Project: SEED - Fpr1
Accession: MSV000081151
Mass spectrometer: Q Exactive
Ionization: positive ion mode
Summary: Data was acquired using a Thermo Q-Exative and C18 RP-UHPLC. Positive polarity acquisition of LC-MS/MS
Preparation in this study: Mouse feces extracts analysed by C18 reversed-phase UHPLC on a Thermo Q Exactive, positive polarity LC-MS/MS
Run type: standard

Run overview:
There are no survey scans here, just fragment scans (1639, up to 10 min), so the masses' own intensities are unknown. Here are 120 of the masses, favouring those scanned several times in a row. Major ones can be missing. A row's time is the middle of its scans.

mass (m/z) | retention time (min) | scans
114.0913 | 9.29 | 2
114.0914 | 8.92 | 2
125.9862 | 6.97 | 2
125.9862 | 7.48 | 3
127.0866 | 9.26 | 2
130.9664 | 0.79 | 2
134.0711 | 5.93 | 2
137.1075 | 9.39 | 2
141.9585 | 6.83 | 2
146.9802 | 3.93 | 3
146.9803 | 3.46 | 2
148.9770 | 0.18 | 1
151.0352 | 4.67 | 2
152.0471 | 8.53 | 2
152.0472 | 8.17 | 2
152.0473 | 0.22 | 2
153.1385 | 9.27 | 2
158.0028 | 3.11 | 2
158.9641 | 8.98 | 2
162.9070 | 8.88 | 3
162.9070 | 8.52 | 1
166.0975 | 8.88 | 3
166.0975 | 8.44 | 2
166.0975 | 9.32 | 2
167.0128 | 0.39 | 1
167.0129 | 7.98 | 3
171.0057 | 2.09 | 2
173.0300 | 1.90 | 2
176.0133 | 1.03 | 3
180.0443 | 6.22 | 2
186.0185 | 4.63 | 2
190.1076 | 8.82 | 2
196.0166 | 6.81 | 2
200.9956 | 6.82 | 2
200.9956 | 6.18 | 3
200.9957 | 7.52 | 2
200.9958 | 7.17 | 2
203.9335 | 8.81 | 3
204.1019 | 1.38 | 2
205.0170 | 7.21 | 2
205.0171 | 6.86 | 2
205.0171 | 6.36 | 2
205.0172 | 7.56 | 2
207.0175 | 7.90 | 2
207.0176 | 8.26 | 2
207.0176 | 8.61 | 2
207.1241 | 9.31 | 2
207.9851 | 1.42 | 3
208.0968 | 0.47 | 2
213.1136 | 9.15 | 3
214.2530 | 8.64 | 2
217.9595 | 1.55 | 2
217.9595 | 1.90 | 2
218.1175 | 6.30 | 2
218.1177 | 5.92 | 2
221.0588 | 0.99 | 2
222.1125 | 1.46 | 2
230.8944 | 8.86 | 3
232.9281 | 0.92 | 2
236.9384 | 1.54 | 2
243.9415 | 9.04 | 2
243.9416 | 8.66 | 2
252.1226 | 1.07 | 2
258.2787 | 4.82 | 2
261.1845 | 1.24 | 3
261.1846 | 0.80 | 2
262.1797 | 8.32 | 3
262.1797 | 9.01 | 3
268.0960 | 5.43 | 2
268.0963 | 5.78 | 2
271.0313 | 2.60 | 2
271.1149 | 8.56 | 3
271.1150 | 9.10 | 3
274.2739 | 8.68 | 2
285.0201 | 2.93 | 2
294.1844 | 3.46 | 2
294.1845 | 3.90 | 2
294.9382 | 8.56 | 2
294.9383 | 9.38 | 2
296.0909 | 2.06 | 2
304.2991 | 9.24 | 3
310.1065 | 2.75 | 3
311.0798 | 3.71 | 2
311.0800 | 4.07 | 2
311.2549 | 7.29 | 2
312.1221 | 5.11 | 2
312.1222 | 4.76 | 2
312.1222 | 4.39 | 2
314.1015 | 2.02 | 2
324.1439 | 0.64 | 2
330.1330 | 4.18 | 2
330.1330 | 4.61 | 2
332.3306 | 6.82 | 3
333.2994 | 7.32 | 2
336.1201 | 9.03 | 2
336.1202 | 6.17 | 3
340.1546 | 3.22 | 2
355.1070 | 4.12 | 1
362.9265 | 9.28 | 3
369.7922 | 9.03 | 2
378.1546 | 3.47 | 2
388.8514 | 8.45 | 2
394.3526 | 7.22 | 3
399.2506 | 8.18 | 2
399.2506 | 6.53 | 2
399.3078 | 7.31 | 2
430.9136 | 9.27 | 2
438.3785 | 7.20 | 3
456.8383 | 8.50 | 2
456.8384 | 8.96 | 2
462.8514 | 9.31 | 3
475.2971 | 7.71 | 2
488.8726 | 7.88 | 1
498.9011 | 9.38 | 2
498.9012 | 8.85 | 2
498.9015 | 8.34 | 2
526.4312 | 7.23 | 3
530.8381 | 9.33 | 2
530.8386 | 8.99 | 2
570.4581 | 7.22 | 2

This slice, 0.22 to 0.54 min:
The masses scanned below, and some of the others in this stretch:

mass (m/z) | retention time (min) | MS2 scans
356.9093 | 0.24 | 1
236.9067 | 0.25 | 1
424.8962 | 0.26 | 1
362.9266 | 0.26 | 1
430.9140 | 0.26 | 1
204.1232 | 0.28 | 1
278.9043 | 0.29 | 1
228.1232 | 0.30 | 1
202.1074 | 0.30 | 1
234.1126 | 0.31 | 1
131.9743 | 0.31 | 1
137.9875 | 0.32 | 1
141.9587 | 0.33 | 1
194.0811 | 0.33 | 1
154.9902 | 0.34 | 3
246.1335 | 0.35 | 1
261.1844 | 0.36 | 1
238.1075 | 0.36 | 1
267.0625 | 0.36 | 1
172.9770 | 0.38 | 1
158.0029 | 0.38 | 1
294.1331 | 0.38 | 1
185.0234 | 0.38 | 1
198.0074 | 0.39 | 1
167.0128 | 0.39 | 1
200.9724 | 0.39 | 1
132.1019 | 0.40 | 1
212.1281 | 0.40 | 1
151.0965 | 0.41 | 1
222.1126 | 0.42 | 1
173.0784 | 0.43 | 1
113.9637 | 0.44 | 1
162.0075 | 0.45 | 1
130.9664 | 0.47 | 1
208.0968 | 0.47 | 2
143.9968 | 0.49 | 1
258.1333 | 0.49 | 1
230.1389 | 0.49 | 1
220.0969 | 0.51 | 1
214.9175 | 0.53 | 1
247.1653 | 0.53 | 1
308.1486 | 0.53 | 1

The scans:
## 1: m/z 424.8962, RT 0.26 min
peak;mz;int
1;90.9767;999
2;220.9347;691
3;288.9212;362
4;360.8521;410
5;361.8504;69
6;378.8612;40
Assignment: Reads as inorganic or metal-containing ion.

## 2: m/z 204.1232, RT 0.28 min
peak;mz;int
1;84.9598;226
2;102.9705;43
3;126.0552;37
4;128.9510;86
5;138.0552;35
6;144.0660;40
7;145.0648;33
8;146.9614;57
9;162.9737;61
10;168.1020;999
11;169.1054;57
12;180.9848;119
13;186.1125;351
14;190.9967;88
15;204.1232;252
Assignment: Ion formula C9H18NO4+; adduct and structure open. This scan alone may not settle the call.
Assigned peaks: 144.0660 C6H10NO3+ (C3H8O lost); 168.1020 C9H14NO2+ (2 H2O lost); 186.1125 C9H16NO3+ (H2O lost); 204.1232 C9H18NO4+ precursor

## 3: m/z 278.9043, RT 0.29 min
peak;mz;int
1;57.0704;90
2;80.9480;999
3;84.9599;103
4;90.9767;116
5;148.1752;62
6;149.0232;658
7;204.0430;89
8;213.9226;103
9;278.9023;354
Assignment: Reads as inorganic or metal-containing ion.

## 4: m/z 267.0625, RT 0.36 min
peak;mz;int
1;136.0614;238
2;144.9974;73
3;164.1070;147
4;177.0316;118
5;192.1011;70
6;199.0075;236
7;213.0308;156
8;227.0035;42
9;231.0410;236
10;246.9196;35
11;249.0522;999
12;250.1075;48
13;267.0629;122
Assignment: Ion formula C11H16KO5+; adduct and structure open. Another ion of the same compound would help confirm this.
Assigned peaks: 177.0316 C8H10KO2+ (C3H6O3 lost); 213.0308 C11H10KO2+ (3 H2O lost); 231.0410 C11H12KO3+ (2 H2O lost); 249.0522 C11H14KO4+ (H2O lost); 267.0629 C11H16KO5+ precursor

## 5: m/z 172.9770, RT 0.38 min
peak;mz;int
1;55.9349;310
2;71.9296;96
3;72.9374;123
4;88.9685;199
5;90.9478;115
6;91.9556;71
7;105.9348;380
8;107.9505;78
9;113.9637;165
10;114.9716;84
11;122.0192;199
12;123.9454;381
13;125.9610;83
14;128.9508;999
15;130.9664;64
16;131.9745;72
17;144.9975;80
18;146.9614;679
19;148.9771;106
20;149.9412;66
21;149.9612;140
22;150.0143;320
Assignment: Reads as inorganic or metal-containing ion.

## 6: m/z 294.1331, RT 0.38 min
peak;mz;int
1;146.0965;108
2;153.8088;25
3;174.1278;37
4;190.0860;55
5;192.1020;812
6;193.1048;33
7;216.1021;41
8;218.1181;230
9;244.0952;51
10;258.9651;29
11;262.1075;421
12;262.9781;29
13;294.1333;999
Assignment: Precursor loses CH4O to 262.1075. Formula candidates: C15H20NO5+, score 0.73. If C15H20NO5+: fragment formulas: 262.1075 C14H16NO4+, 244.0952 C14H14NO3+, 218.1181 C13H16NO2+, 216.1021 C13H14NO2+, 192.1020 C11H14NO2+, 190.0860 C11H12NO2+, 174.1278 C12H16N+, 146.0965 C10H12N+.

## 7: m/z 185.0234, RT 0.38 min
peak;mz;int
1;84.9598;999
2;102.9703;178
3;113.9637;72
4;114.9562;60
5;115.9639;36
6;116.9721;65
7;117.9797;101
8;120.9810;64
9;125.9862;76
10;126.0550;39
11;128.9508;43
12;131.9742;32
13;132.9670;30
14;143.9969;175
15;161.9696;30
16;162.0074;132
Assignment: Likely calcium adduct ion: CaC5H9N2O3+.

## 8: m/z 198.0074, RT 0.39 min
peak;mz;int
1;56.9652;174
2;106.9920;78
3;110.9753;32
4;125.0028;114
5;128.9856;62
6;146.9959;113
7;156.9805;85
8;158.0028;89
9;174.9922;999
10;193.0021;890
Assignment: Likely calcium adduct ion: CaC6H8NO4+.

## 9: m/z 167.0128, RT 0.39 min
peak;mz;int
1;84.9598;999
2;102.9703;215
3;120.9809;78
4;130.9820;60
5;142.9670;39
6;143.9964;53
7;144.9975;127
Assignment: Reads as inorganic or metal-containing ion.

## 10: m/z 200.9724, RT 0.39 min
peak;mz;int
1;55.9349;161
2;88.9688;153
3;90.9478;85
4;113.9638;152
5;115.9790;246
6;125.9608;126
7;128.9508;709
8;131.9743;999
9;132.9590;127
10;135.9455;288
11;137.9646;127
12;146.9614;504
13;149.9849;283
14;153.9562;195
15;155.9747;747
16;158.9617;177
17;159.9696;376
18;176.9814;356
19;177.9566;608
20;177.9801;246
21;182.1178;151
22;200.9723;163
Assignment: Likely iron adduct ion: FeC5H7NO4+. This scan alone may not settle the call.

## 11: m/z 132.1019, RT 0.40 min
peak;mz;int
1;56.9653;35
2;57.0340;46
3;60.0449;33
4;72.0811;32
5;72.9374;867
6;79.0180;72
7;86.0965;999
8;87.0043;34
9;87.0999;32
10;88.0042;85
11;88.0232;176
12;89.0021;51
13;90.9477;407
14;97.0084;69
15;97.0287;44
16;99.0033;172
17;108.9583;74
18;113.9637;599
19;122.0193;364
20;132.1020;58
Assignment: [M+H]+ of C6H13NO2; a weak lead is Leucine, CC(C)CC(N)C(=O)O or something close to it. Some main peaks are unassigned, so the spectrum may be mixed.

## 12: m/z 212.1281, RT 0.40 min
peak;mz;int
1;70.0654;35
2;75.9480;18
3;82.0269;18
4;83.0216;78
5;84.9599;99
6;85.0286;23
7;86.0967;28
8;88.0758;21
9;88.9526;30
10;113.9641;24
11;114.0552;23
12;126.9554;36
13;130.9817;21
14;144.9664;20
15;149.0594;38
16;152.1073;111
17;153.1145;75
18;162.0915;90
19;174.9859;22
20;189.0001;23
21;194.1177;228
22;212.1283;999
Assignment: Likely formula C11H17NO3 ([M+H]+, ion C11H18NO3+).
Assigned peaks: 70.0654 C4H8N+; 86.0967 C5H12N+; 88.0758 C4H10NO+; 114.0552 C5H8NO2+ (C6H10O lost); 149.0594 C9H9O2+; 152.1073 C9H14NO+ (C2H4O2 lost); 162.0915 C10H12NO+; 194.1177 C11H16NO2+ (H2O lost); 212.1283 C11H18NO3+ precursor

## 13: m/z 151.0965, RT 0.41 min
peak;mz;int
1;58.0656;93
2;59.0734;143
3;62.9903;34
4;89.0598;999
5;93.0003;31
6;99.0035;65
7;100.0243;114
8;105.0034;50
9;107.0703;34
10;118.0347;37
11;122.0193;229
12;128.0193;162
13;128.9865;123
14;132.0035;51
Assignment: [M+H]+ of C6H14O4, probably Triethylene glycol, OCCOCCOCCO.
Assigned peaks: 89.0598 C4H9O2+ (*CCOCCO)
Possible structures for C6H14O4 [M+H]+ (probability): Triethylene glycol, OCCOCCOCCO, p=0.72; not listed, p=0.28

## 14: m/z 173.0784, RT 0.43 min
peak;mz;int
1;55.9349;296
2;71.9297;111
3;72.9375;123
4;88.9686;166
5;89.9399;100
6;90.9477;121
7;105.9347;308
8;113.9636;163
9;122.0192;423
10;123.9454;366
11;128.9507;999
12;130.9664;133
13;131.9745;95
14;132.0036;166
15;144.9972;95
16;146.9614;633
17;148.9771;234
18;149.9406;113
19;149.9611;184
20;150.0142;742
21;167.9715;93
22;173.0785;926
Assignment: Comes out with scan 13, and the two masses fit one molecule, C6H14O4, as [M+H]+ there and [M+Na]+ here. So this ion is probably C6H14NaO4+.

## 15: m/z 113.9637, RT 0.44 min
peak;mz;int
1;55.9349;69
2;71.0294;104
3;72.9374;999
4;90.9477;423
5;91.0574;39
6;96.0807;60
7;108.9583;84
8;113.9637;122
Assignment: Likely iron adduct ion: FeC2H4NO+.

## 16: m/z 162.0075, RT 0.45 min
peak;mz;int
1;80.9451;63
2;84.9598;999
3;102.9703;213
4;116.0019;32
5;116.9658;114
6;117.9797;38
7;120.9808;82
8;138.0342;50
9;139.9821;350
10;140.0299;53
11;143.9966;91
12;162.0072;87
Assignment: Reads as inorganic or metal-containing ion.

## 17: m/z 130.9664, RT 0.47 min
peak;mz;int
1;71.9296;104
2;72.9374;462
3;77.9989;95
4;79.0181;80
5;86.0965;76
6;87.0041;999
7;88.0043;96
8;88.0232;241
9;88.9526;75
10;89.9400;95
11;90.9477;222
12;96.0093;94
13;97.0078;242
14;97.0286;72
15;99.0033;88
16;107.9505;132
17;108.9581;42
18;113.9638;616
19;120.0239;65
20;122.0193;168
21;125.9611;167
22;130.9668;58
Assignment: Likely iron adduct ion: FeC2H5NO2+.

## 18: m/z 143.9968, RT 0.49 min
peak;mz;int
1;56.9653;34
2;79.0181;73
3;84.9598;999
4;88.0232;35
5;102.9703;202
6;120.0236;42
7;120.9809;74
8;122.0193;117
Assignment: Reads as inorganic or metal-containing ion.

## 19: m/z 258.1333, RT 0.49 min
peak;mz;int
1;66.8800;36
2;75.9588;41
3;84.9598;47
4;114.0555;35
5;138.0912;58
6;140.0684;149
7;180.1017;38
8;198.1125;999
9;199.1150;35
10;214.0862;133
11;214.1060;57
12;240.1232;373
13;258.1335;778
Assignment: Likely formula C12H19NO5 ([M+H]+, ion C12H20NO5+).
Assigned peaks: 138.0912 C8H12NO+; 198.1125 C10H16NO3+ (C2H4O2 lost); 214.1060 C10H16NO4+ (C2H4O lost); 240.1232 C12H18NO4+ (H2O lost); 258.1335 C12H20NO5+ precursor

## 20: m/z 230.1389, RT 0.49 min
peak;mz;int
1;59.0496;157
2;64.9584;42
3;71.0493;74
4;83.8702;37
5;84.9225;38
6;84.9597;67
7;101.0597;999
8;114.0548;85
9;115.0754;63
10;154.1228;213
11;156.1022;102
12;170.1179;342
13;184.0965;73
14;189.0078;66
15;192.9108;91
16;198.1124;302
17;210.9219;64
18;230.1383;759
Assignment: Likely formula C11H19NO4 ([M+H]+, ion C11H20NO4+).
Assigned peaks: 59.0496 C3H7O+; 71.0493 C4H7O+; 101.0597 C5H9O2+; 114.0548 C5H8NO2+; 115.0754 C6H11O2+; 154.1228 C9H16NO+ (C2H4O3 lost); 156.1022 C8H14NO2+ (C3H6O2 lost); 170.1179 C9H16NO2+ (C2H4O2 lost); 184.0965 C9H14NO3+ (C2H6O lost); 198.1124 C10H16NO3+ (CH4O lost); 230.1383 C11H20NO4+ precursor

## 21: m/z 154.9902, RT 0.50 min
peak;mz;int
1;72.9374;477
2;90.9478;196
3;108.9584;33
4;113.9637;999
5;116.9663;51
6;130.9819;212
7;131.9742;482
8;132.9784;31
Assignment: Reads as inorganic or metal-containing ion.

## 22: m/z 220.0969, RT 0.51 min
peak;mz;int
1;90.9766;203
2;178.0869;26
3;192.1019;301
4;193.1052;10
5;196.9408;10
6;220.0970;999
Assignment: Ion formula probably C12H14NO3+.
Assigned peaks: 178.0869 C10H12NO2+ (C2H2O lost); 192.1019 C11H14NO2+ (CO lost); 220.0970 C12H14NO3+ precursor

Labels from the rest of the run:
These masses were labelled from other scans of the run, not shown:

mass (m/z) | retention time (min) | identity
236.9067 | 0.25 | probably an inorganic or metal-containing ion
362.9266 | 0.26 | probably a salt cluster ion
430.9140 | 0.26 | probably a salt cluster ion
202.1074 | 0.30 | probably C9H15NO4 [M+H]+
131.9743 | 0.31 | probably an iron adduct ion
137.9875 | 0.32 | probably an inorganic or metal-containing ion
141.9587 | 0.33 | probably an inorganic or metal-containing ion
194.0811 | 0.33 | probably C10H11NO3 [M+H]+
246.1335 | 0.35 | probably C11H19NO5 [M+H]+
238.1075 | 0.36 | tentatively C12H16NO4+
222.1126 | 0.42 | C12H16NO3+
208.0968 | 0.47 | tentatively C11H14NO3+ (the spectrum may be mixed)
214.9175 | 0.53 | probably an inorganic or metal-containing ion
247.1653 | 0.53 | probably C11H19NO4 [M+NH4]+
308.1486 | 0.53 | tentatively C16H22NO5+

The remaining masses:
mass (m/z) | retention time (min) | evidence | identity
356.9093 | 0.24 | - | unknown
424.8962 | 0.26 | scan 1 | probably an inorganic or metal-containing ion
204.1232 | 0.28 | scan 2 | probably C9H18NO4+
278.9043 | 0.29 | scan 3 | probably an inorganic or metal-containing ion
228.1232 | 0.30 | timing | probably [M+H-H2O]+ of the molecule that gives 246.1335 (C11H19NO5)
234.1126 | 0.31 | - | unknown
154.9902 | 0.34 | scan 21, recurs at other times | probably an inorganic or metal-containing ion (perhaps background, or a peak's tail)
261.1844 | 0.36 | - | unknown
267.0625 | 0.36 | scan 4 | probably C11H16KO5+
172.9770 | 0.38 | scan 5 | probably an inorganic or metal-containing ion
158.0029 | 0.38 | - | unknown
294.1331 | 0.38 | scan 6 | unknown
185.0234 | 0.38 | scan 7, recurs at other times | probably a calcium adduct ion (perhaps background, or a peak's tail)
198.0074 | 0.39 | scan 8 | probably a calcium adduct ion
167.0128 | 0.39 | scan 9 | probably an inorganic or metal-containing ion
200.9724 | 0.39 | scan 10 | probably an iron adduct ion
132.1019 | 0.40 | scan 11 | tentatively Leucine or an isomer, C6H13NO2 [M+H]+ (the spectrum may be mixed)
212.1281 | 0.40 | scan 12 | probably C11H17NO3 [M+H]+
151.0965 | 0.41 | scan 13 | likely Triethylene glycol, C6H14O4 [M+H]+, usually a lab contaminant
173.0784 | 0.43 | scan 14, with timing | probably [M+Na]+ of the molecule that gives 151.0965 (likely Triethylene glycol), usually a lab contaminant
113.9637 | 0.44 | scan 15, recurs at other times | probably an iron adduct ion (perhaps background, or a peak's tail)
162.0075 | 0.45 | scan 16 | probably an inorganic or metal-containing ion
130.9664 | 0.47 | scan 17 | probably an iron adduct ion
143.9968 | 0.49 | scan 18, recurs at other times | probably an inorganic or metal-containing ion (perhaps background, or a peak's tail)
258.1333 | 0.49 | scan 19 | probably C12H19NO5 [M+H]+
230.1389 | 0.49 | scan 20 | probably C11H19NO4 [M+H]+
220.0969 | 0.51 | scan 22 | tentatively C12H14NO3+

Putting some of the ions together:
- At 0.35 min, 2 masses probably come from one molecule, C11H19NO5: 246.1335 [M+H]+ and 228.1232 [M+H-H2O]+.
- At 0.41 min, 2 masses probably come from one molecule, likely Triethylene glycol (C6H14O4), usually a lab contaminant: 151.0965 [M+H]+ and 173.0784 [M+Na]+.